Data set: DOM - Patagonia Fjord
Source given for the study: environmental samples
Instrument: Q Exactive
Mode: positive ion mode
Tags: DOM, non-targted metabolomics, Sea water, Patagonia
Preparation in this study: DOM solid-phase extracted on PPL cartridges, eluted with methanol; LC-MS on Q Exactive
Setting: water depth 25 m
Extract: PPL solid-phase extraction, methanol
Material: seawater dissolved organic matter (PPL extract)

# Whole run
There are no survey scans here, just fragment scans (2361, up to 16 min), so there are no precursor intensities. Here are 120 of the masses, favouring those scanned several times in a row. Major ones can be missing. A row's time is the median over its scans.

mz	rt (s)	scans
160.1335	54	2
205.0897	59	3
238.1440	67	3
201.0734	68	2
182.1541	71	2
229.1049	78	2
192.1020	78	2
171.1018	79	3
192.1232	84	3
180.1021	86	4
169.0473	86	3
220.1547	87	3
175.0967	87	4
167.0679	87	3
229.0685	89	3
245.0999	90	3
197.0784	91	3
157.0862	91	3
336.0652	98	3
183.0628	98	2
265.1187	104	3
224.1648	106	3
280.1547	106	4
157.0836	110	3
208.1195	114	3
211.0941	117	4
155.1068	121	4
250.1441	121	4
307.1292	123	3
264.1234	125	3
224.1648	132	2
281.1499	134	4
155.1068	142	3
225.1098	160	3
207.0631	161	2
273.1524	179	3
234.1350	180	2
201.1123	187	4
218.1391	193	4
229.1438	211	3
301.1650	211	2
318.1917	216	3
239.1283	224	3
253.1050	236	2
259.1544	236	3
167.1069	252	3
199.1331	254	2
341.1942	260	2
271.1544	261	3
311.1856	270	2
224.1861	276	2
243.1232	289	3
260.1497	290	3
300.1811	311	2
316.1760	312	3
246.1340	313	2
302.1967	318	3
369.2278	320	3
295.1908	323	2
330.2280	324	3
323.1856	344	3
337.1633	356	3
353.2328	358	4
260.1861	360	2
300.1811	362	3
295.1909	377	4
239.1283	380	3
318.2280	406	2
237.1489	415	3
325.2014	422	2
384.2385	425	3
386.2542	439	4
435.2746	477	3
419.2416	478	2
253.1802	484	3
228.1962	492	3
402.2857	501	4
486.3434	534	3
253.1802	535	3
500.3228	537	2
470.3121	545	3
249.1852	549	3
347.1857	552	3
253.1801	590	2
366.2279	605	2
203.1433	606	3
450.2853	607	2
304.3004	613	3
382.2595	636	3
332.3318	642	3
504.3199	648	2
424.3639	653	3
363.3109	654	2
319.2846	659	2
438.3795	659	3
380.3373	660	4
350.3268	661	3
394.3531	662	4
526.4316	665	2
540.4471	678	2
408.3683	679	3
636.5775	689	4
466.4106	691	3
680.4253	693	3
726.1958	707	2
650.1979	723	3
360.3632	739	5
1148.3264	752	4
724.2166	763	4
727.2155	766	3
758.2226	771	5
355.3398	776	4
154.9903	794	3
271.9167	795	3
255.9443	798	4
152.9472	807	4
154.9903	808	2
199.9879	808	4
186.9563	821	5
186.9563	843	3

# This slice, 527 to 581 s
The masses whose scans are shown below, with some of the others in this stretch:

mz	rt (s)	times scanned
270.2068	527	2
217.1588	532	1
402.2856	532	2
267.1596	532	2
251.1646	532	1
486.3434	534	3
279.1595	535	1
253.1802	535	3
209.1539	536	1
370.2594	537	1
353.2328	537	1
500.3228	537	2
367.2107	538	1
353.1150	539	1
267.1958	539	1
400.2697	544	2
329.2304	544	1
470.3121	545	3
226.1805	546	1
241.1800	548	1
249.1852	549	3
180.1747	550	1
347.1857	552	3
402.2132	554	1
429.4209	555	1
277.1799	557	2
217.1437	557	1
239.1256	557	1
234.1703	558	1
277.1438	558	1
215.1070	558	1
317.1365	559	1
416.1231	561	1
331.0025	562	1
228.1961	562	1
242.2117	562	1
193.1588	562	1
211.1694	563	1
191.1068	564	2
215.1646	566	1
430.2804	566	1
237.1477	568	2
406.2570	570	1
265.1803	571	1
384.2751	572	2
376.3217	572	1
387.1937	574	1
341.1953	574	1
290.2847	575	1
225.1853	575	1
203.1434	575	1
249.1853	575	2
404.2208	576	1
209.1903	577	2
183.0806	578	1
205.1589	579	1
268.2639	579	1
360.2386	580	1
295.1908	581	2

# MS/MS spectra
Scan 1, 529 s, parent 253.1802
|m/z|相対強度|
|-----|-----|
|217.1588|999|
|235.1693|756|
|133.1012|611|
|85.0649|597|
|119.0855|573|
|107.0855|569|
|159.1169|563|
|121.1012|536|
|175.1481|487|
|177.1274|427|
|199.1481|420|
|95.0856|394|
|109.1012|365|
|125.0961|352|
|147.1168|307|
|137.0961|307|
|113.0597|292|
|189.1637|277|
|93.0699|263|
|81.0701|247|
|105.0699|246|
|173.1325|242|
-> The ion is C15H25O3+. (p = 0.99).
Fragment ions:
- 235.1693: C15H23O2+
- 217.1588: C15H21O+
- 199.1481: C15H19+
- 189.1637: C14H21+
- 177.1274: C12H17O+
- 175.1481: C13H19+
- 173.1325: C13H17+
- 159.1169: C12H15+
- 147.1168: C11H15+
- 137.0961: C9H13O+
- 125.0961: C8H13O+
- 119.0855: C9H11+
- 113.0597: C6H9O2+
- 109.1012: C8H13+
- 107.0855: C8H11+
- 105.0699: C8H9+
- 95.0856: C7H11+
- 93.0699: C7H9+
- 85.0649: C5H9O+
- 81.0701: C6H9+

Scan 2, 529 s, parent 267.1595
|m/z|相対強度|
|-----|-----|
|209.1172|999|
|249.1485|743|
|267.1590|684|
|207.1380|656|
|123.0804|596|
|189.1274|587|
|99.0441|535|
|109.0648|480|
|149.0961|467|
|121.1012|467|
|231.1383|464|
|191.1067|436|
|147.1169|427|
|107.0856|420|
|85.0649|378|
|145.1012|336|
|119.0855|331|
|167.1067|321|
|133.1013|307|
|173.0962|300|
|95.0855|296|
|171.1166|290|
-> The ion is C15H23O4+. (p = 1.00).
Fragment ions:
- 267.1590: precursor
- 249.1485: C15H21O3+
- 231.1383: C15H19O2+
- 209.1172: C12H17O3+
- 207.1380: C13H19O2+
- 191.1067: C12H15O2+
- 189.1274: C13H17O+
- 173.0962: C12H13O+
- 171.1166: C13H15+
- 167.1067: C10H15O2+
- 147.1169: C11H15+
- 145.1012: C11H13+
- 119.0855: C9H11+
- 109.0648: C7H9O+
- 107.0856: C8H11+
- 99.0441: C5H7O2+
- 95.0855: C7H11+
- 85.0649: C5H9O+

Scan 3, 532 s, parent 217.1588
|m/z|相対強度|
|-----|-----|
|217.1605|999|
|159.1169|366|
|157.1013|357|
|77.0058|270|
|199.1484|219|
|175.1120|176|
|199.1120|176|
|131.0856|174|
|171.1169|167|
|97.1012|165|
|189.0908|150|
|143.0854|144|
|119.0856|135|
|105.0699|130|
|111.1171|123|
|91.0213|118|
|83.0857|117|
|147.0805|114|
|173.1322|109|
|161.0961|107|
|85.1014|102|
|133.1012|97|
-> Precursor loses H2O to 199.1484, C3H6 to 175.1120, C2H6O to 171.1169, C4H8 to 161.0961. By mass alone: 173.1322 C13H17+, 171.1169 C13H15+, 159.1169 C12H15+, 157.1013 C12H13+, 143.0854 C11H11+, 131.0856 C10H11+, 119.0856 C9H11+, 111.1171 C8H15+, 105.0699 C8H9+, 97.1012 C7H13+, 85.1014 C6H13+, 83.0857 C6H11+.

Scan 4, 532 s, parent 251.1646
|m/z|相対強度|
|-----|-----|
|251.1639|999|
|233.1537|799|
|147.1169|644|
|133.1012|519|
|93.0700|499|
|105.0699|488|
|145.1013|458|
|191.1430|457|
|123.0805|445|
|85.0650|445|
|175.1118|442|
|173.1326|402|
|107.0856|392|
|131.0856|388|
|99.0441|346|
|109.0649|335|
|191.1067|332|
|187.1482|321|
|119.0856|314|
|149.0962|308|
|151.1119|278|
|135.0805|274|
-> The ion is C15H23O3+. (p = 1.00).
Fragment ions:
- 251.1639: precursor
- 233.1537: C15H21O2+
- 191.1430: C13H19O+
- 191.1067: C12H15O2+
- 187.1482: C14H19+
- 175.1118: C12H15O+
- 173.1326: C13H17+
- 151.1119: C10H15O+
- 147.1169: C11H15+
- 145.1013: C11H13+
- 131.0856: C10H11+
- 119.0856: C9H11+
- 109.0649: C7H9O+
- 107.0856: C8H11+
- 105.0699: C8H9+
- 99.0441: C5H7O2+
- 93.0700: C7H9+
- 85.0650: C5H9O+

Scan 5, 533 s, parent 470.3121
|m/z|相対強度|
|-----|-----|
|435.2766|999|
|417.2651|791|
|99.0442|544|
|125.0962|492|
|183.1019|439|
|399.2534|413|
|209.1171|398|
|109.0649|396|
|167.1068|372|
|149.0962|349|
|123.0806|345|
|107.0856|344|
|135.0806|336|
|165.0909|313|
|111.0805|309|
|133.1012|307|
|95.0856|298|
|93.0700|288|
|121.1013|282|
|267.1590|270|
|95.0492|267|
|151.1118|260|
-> Ion C25H44NO7+, likely [M+NH4]+ of C25H40O7; structure open. (p = 0.90).
Fragment ions:
- 399.2534: C25H35O4+
- 267.1590: C15H23O4+
- 209.1171: C12H17O3+
- 183.1019: C10H15O3+
- 167.1068: C10H15O2+
- 165.0909: C10H13O2+
- 151.1118: C10H15O+
- 125.0962: C8H13O+
- 111.0805: C7H11O+
- 109.0649: C7H9O+
- 107.0856: C8H11+
- 99.0442: C5H7O2+
- 95.0856: C7H11+
- 95.0492: C6H7O+
- 93.0700: C7H9+

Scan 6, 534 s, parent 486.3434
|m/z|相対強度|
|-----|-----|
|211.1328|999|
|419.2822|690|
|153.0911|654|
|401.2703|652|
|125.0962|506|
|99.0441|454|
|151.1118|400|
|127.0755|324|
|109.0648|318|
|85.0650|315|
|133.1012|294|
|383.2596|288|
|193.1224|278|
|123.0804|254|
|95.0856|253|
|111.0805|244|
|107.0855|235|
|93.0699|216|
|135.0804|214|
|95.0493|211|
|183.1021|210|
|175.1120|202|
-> Ion C26H48NO7+, likely [M+NH4]+ of C26H44O7; structure open. (p = 0.93).
Fragment ions:
- 211.1328: C12H19O3+
- 193.1224: C12H17O2+
- 183.1021: C10H15O3+
- 175.1120: C12H15O+
- 153.0911: C9H13O2+
- 151.1118: C10H15O+
- 127.0755: C7H11O2+
- 125.0962: C8H13O+
- 111.0805: C7H11O+
- 109.0648: C7H9O+
- 107.0855: C8H11+
- 99.0441: C5H7O2+
- 95.0856: C7H11+
- 95.0493: C6H7O+
- 93.0699: C7H9+
- 85.0650: C5H9O+

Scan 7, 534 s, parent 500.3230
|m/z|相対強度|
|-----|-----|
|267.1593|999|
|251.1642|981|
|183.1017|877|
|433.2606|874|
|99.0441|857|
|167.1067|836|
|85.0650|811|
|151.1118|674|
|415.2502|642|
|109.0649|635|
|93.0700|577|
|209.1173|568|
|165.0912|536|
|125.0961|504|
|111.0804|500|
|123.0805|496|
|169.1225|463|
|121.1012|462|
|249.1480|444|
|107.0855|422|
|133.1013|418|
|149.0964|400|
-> Ion C26H46NO8+, likely [M+NH4]+ of C26H42O8; structure open. (p = 0.91).
Fragment ions:
- 267.1593: C15H23O4+
- 251.1642: C15H23O3+
- 249.1480: C15H21O3+
- 209.1173: C12H17O3+
- 183.1017: C10H15O3+
- 169.1225: C10H17O2+
- 167.1067: C10H15O2+
- 165.0912: C10H13O2+
- 151.1118: C10H15O+
- 125.0961: C8H13O+
- 111.0804: C7H11O+
- 109.0649: C7H9O+
- 107.0855: C8H11+
- 99.0441: C5H7O2+
- 93.0700: C7H9+
- 85.0650: C5H9O+

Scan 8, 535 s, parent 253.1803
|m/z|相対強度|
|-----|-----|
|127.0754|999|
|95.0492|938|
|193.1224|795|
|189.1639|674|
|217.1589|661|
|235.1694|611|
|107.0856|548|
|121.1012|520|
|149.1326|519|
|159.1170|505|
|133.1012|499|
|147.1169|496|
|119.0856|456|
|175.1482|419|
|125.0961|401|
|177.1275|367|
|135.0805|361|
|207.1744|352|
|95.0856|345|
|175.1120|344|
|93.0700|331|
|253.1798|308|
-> The ion is C15H25O3+. (p = 1.00).
Fragment ions:
- 253.1798: precursor
- 235.1694: C15H23O2+
- 217.1589: C15H21O+
- 207.1744: C14H23O+
- 193.1224: C12H17O2+
- 189.1639: C14H21+
- 177.1275: C12H17O+
- 175.1482: C13H19+
- 175.1120: C12H15O+
- 159.1170: C12H15+
- 149.1326: C11H17+
- 147.1169: C11H15+
- 127.0754: C7H11O2+
- 125.0961: C8H13O+
- 119.0856: C9H11+
- 107.0856: C8H11+
- 95.0856: C7H11+
- 95.0492: C6H7O+
- 93.0700: C7H9+

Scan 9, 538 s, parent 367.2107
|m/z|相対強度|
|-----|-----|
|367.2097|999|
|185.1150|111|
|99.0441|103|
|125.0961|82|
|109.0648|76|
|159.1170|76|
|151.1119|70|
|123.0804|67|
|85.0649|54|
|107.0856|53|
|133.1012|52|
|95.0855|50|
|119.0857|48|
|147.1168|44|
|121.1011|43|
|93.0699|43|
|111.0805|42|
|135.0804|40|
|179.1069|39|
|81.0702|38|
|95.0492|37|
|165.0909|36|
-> Ion C18H32NaO6+, likely [M+Na]+ of C18H32O6; structure open. This ion alone may not settle the call. (p = 0.90).
Fragment ions:
- 367.2097: precursor
- 185.1150: C8H18NaO3+
- 179.1069: C11H15O2+
- 165.0909: C10H13O2+
- 159.1170: C12H15+
- 151.1119: C10H15O+
- 147.1168: C11H15+
- 125.0961: C8H13O+
- 119.0857: C9H11+
- 111.0805: C7H11O+
- 109.0648: C7H9O+
- 107.0856: C8H11+
- 99.0441: C5H7O2+
- 95.0855: C7H11+
- 95.0492: C6H7O+
- 93.0699: C7H9+
- 85.0649: C5H9O+
- 81.0702: C6H9+

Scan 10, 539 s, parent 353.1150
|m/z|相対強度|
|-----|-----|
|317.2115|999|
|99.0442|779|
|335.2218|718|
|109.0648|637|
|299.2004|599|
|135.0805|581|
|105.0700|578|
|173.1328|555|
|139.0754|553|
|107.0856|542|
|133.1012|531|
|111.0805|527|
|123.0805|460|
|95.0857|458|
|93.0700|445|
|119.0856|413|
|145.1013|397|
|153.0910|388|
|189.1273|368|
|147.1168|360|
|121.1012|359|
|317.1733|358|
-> Likely calcium adduct ion: CaC15H23NO6+. A better scan would help confirm this. (p = 0.84)

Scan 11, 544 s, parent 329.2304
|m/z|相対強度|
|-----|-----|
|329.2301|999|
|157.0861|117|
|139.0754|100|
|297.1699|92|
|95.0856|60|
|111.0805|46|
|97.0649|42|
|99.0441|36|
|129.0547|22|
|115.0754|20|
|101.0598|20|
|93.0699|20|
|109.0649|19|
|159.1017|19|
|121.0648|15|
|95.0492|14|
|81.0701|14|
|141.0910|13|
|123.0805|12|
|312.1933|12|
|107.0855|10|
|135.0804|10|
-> Ion C16H34NaO5+, likely [M+Na]+ of C16H34O5; structure open. This ion alone may not settle the call. (p = 0.90).
Fragment ions:
- 329.2301: precursor
- 159.1017: C8H15O3+
- 157.0861: C8H13O3+
- 141.0910: C8H13O2+
- 139.0754: C8H11O2+
- 129.0547: C6H9O3+
- 121.0648: C8H9O+
- 115.0754: C6H11O2+
- 111.0805: C7H11O+
- 109.0649: C7H9O+
- 107.0855: C8H11+
- 101.0598: C5H9O2+
- 99.0441: C5H7O2+
- 97.0649: C6H9O+
- 95.0856: C7H11+
- 95.0492: C6H7O+
- 93.0699: C7H9+
- 81.0701: C6H9+

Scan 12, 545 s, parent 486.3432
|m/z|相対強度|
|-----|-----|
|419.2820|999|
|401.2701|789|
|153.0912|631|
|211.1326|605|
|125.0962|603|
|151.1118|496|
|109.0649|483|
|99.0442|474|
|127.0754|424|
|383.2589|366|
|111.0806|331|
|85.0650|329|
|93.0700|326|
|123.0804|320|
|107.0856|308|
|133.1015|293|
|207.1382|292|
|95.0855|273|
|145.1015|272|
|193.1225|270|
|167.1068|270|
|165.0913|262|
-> Ion C26H48NO7+, likely [M+NH4]+ of C26H44O7; structure open. (p = 0.93).
Fragment ions:
- 383.2589: C25H35O3+
- 211.1326: C12H19O3+
- 207.1382: C13H19O2+
- 193.1225: C12H17O2+
- 167.1068: C10H15O2+
- 165.0913: C10H13O2+
- 153.0912: C9H13O2+
- 151.1118: C10H15O+
- 145.1015: C11H13+
- 127.0754: C7H11O2+
- 125.0962: C8H13O+
- 111.0806: C7H11O+
- 109.0649: C7H9O+
- 107.0856: C8H11+
- 99.0442: C5H7O2+
- 95.0855: C7H11+
- 93.0700: C7H9+
- 85.0650: C5H9O+

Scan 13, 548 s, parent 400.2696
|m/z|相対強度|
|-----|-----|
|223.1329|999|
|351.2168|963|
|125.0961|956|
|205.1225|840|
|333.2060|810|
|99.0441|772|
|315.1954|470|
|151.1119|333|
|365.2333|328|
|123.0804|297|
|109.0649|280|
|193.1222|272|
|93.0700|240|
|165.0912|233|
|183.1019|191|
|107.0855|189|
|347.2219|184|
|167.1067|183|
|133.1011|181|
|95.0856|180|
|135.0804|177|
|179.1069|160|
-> Ion C21H38NO6+, likely [M+NH4]+ of C21H34O6; structure open. (p = 0.90).
Fragment ions:
- 365.2333: C21H33O5+
- 351.2168: C20H31O5+
- 347.2219: C21H31O4+
- 333.2060: C20H29O4+
- 315.1954: C20H27O3+
- 223.1329: C13H19O3+
- 205.1225: C13H17O2+
- 193.1222: C12H17O2+
- 183.1019: C10H15O3+
- 179.1069: C11H15O2+
- 167.1067: C10H15O2+
- 165.0912: C10H13O2+
- 151.1119: C10H15O+
- 125.0961: C8H13O+
- 109.0649: C7H9O+
- 107.0855: C8H11+
- 99.0441: C5H7O2+
- 95.0856: C7H11+
- 93.0700: C7H9+

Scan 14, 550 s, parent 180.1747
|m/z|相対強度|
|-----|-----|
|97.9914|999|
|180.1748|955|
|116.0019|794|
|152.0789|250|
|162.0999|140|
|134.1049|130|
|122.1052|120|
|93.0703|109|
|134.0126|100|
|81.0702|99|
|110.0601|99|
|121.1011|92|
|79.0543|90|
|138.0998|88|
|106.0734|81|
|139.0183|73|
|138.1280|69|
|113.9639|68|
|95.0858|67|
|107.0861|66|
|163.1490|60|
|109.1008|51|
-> The ion is C12H22N+. A better scan would help confirm this.

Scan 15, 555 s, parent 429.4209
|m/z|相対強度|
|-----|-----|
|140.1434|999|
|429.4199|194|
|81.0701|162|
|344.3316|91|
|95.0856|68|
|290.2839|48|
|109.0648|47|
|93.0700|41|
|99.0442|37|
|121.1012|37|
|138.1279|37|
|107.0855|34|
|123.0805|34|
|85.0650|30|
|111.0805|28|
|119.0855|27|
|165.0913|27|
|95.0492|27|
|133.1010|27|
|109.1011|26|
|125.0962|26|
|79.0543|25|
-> Ion C29H53N2+, likely [M+H]+ of C29H52N2; structure open. (p = 0.80).
Fragment ions:
- 429.4199: precursor
- 344.3316: C24H42N+
- 290.2839: C20H36N+
- 140.1434: C9H18N+
- 95.0856: C7H11+
- 93.0700: C7H9+
- 81.0701: C6H9+

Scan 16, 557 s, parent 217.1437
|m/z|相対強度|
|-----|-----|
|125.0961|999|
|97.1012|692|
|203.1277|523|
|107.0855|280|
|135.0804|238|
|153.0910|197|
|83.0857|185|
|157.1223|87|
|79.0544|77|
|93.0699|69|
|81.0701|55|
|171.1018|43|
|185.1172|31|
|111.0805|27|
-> [M+H]+ of C11H20O4, probably Dimethyl azelate, COC(=O)CCCCCCCC(=O)OC. (p = 0.71). Class: Fatty Acyls.
Ranked candidates for C11H20O4 [M+H]+:
- 0.71 Dimethyl azelate, COC(=O)CCCCCCCC(=O)OC
- 0.04 10-Methoxy-10-oxodecanoic acid, COC(=O)CCCCCCCCC(=O)O
- 0.25 something else
Fragment ions:
- 203.1277: C10H19O4+
- 171.1018: C9H15O3+
- 157.1223: C9H17O2+
- 153.0910: C9H13O2+
- 125.0961: C8H13O+
- 107.0855: C8H11+
- 97.1012: C7H13+
- 93.0699: C7H9+
- 83.0857: C6H11+
- 81.0701: C6H9+
- 79.0544: C6H7+

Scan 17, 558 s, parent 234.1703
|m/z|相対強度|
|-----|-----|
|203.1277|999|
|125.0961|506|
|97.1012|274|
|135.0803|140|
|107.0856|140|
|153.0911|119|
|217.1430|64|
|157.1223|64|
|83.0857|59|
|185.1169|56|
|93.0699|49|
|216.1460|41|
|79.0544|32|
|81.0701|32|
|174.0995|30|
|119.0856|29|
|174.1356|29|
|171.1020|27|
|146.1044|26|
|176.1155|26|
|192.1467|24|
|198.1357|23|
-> Comes out with scan 16, and together they fit one molecule, C11H20O4, as [M+H]+ there and [M+NH4]+ here. Tentatively Dimethyl azelate, COC(=O)CCCCCCCC(=O)OC (C11H20O4, [M+NH4]+). (p = 0.51). Class: Fatty Acyls.
Ranked candidates for C11H20O4 [M+NH4]+:
- 0.51 Dimethyl azelate, COC(=O)CCCCCCCC(=O)OC
- 0.06 10-Methoxy-10-oxodecanoic acid, COC(=O)CCCCCCCCC(=O)O
- 0.43 something else
Fragment ions:
- 217.1430: C11H21O4+
- 203.1277: C10H19O4+
- 185.1169: C10H17O3+
- 157.1223: C9H17O2+
- 153.0911: C9H13O2+
- 125.0961: C8H13O+
- 107.0856: C8H11+
- 97.1012: C7H13+
- 93.0699: C7H9+
- 83.0857: C6H11+

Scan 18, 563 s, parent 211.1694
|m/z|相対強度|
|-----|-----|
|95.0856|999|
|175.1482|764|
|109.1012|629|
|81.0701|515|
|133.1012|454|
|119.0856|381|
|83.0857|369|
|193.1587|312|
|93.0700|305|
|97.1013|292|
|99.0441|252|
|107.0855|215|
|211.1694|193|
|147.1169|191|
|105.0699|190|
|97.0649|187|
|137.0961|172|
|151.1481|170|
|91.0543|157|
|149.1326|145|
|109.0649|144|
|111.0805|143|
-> Probably FA 13:1;O, C13H24O3, as [M+H-H2O]+. (p = 0.71).
Fragment ions:
- 211.1694: precursor
- 193.1587: C13H21O+
- 175.1482: C13H19+
- 151.1481: C11H19+
- 149.1326: C11H17+
- 147.1169: C11H15+
- 137.0961: C9H13O+
- 111.0805: C7H11O+
- 109.1012: C8H13+
- 109.0649: C7H9O+
- 107.0855: C8H11+
- 105.0699: C8H9+
- 99.0441: C5H7O2+
- 97.1013: C7H13+
- 97.0649: C6H9O+
- 95.0856: C7H11+
- 93.0700: C7H9+
- 91.0543: C7H7+
- 83.0857: C6H11+
- 81.0701: C6H9+

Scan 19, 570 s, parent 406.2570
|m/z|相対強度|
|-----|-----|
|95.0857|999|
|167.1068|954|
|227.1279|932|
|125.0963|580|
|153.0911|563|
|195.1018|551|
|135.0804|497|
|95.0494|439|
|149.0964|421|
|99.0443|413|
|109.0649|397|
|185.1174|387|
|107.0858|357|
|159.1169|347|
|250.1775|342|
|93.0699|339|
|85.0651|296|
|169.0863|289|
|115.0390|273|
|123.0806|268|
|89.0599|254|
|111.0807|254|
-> Formula candidates: C21H37NNaO5+, score 0.12. By mass alone: 169.0863 C9H13O3+, 167.1068 C10H15O2+, 159.1169 C12H15+, 153.0911 C9H13O2+, 125.0963 C8H13O+, 115.0390 C5H7O3+, 111.0807 C7H11O+, 109.0649 C7H9O+, 107.0858 C8H11+, 99.0443 C5H7O2+, 95.0857 C7H11+, 95.0494 C6H7O+, 93.0699 C7H9+, 89.0599 C4H9O2+, 85.0651 C5H9O+. Possible markers: 89.0599 (polyethylene glycol unit).

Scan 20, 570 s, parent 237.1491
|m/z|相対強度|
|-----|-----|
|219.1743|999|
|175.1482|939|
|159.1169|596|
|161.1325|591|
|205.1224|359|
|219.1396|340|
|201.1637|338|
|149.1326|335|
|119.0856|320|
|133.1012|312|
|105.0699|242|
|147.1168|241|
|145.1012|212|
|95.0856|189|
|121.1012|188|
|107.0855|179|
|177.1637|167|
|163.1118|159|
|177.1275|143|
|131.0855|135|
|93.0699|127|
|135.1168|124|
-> The ion is C14H21O3+. (p = 1.00).
Fragment ions:
- 205.1224: C13H17O2+
- 177.1275: C12H17O+
- 175.1482: C13H19+
- 163.1118: C11H15O+
- 161.1325: C12H17+
- 159.1169: C12H15+
- 149.1326: C11H17+
- 147.1168: C11H15+
- 145.1012: C11H13+
- 135.1168: C10H15+
- 131.0855: C10H11+
- 119.0856: C9H11+
- 107.0855: C8H11+
- 105.0699: C8H9+
- 95.0856: C7H11+
- 93.0699: C7H9+

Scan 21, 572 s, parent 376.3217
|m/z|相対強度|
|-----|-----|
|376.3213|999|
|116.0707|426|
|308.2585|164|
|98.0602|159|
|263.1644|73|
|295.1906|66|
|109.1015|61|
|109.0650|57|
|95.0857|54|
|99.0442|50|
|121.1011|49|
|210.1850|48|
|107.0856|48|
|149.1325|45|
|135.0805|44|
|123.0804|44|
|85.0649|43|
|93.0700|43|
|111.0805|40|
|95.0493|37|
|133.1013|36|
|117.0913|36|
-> Tentative composition C24H42NO2+. (p = 0.65).
Fragment ions:
- 376.3213: precursor
- 308.2585: C19H34NO2+
- 210.1850: C13H24NO+
- 149.1325: C11H17+
- 117.0913: C6H13O2+
- 116.0707: C5H10NO2+
- 111.0805: C7H11O+
- 109.1015: C8H13+
- 109.0650: C7H9O+
- 107.0856: C8H11+
- 99.0442: C5H7O2+
- 98.0602: C5H8NO+
- 95.0857: C7H11+
- 95.0493: C6H7O+
- 93.0700: C7H9+
- 85.0649: C5H9O+

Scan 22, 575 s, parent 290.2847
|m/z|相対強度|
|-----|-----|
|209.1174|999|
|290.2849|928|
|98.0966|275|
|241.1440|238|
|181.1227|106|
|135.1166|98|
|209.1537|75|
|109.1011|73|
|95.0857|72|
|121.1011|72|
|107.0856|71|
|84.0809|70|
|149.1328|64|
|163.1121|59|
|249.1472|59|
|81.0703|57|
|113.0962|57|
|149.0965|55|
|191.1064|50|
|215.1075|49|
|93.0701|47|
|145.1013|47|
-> The ion is C20H36N+. A better scan would help confirm this.

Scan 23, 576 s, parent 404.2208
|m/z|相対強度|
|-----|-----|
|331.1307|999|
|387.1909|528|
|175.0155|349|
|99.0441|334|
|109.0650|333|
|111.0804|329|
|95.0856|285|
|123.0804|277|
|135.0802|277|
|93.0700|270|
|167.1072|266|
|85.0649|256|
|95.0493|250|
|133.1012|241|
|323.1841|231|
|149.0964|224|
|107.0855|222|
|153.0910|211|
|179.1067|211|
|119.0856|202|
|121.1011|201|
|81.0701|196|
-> By mass alone: 167.1072 C10H15O2+, 153.0910 C9H13O2+, 119.0856 C9H11+, 111.0804 C7H11O+, 109.0650 C7H9O+, 107.0855 C8H11+, 99.0441 C5H7O2+, 95.0856 C7H11+, 95.0493 C6H7O+, 93.0700 C7H9+, 85.0649 C5H9O+, 81.0701 C6H9+.

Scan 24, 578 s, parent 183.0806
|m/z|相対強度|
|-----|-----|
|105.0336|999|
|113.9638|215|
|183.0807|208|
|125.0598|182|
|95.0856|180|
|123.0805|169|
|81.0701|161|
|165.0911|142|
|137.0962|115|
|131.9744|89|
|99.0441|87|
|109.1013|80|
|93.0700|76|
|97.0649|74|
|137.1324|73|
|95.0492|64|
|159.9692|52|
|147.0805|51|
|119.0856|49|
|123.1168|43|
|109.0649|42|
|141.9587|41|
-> Best structure, with high confidence: Benzophenone, O=C(c1ccccc1)c1ccccc1 (C13H10O, [M+H]+).

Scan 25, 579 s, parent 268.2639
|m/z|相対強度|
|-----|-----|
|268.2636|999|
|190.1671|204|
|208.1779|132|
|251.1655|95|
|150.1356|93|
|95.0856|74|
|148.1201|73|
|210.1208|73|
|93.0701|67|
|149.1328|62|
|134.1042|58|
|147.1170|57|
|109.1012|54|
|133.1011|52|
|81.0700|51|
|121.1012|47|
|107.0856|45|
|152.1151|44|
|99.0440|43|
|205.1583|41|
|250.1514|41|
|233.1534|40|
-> Tentative composition C17H34NO+. This ion alone may not settle the call.

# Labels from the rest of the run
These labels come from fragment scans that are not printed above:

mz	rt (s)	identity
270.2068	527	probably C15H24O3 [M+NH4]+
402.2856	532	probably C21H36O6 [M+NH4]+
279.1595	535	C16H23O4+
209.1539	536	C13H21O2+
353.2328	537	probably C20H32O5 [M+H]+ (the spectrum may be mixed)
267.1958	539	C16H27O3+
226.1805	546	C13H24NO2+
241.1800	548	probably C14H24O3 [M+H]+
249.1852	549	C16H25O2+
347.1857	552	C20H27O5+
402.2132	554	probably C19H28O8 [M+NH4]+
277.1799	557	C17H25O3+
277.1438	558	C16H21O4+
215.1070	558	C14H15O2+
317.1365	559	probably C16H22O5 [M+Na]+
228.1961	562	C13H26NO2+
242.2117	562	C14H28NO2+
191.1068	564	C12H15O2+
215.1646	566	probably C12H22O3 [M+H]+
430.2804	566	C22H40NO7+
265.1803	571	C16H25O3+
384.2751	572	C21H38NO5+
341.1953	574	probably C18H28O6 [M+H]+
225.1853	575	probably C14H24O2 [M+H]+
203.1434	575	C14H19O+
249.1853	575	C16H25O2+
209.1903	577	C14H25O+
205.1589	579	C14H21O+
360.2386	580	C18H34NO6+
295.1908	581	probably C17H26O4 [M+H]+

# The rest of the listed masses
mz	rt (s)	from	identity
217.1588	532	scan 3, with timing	probably [M+H-2H2O]+ of the molecule that gives 270.2068 (C15H24O3)
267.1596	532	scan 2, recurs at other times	C15H23O4+ (perhaps background, or a peak's tail)
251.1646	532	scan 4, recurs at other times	C15H23O3+ (perhaps background, or a peak's tail)
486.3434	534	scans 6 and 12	probably C26H44O7 [M+NH4]+
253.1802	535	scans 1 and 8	C15H25O3+
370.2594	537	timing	probably [M+NH4]+ of the molecule that gives 353.2328 (C20H32O5)
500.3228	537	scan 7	probably C26H42O8 [M+NH4]+
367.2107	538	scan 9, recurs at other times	probably C18H32O6 [M+Na]+ (perhaps background, or a peak's tail)
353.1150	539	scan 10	probably a calcium adduct ion
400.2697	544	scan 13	probably C21H34O6 [M+NH4]+
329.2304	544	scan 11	probably C16H34O5 [M+Na]+
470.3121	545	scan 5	probably C25H40O7 [M+NH4]+
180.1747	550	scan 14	probably C12H22N+
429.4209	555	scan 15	probably C29H52N2 [M+H]+
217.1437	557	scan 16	likely Dimethyl azelate, C11H20O4 [M+H]+
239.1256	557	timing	probably [M+Na]+ of the molecule that gives 217.1437 (likely Dimethyl azelate)
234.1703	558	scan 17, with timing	probably [M+NH4]+ of the molecule that gives 217.1437 (likely Dimethyl azelate)
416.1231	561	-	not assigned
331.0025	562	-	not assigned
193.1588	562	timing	probably [M+H-2H2O]+ of the molecule that gives 211.1694 (likely FA 13:1;O)
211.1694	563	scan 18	likely FA 13:1;O, C13H24O3 [M+H-H2O]+
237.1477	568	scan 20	C14H21O3+
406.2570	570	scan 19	not assigned
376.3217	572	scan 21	tentatively C24H42NO2+
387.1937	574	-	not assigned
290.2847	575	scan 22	probably C20H36N+
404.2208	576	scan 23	not assigned
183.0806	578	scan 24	likely Benzophenone, C13H10O [M+H]+, usually a lab contaminant
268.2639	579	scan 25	tentatively C17H34NO+

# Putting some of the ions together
- At 527 s, 2 masses probably come from one molecule, C15H24O3: 270.2068 [M+NH4]+ and 217.1588 [M+H-2H2O]+.
- At 537 s, 2 masses probably come from one molecule, C20H32O5: 353.2328 [M+H]+ and 370.2594 [M+NH4]+.
- At 557 s, 3 masses probably come from one molecule, likely Dimethyl azelate (C11H20O4): 217.1437 [M+H]+, 239.1256 [M+Na]+ and 234.1703 [M+NH4]+.
- At 563 s, 2 masses probably come from one molecule, likely FA 13:1;O (C13H24O3): 211.1694 [M+H-H2O]+ and 193.1588 [M+H-2H2O]+.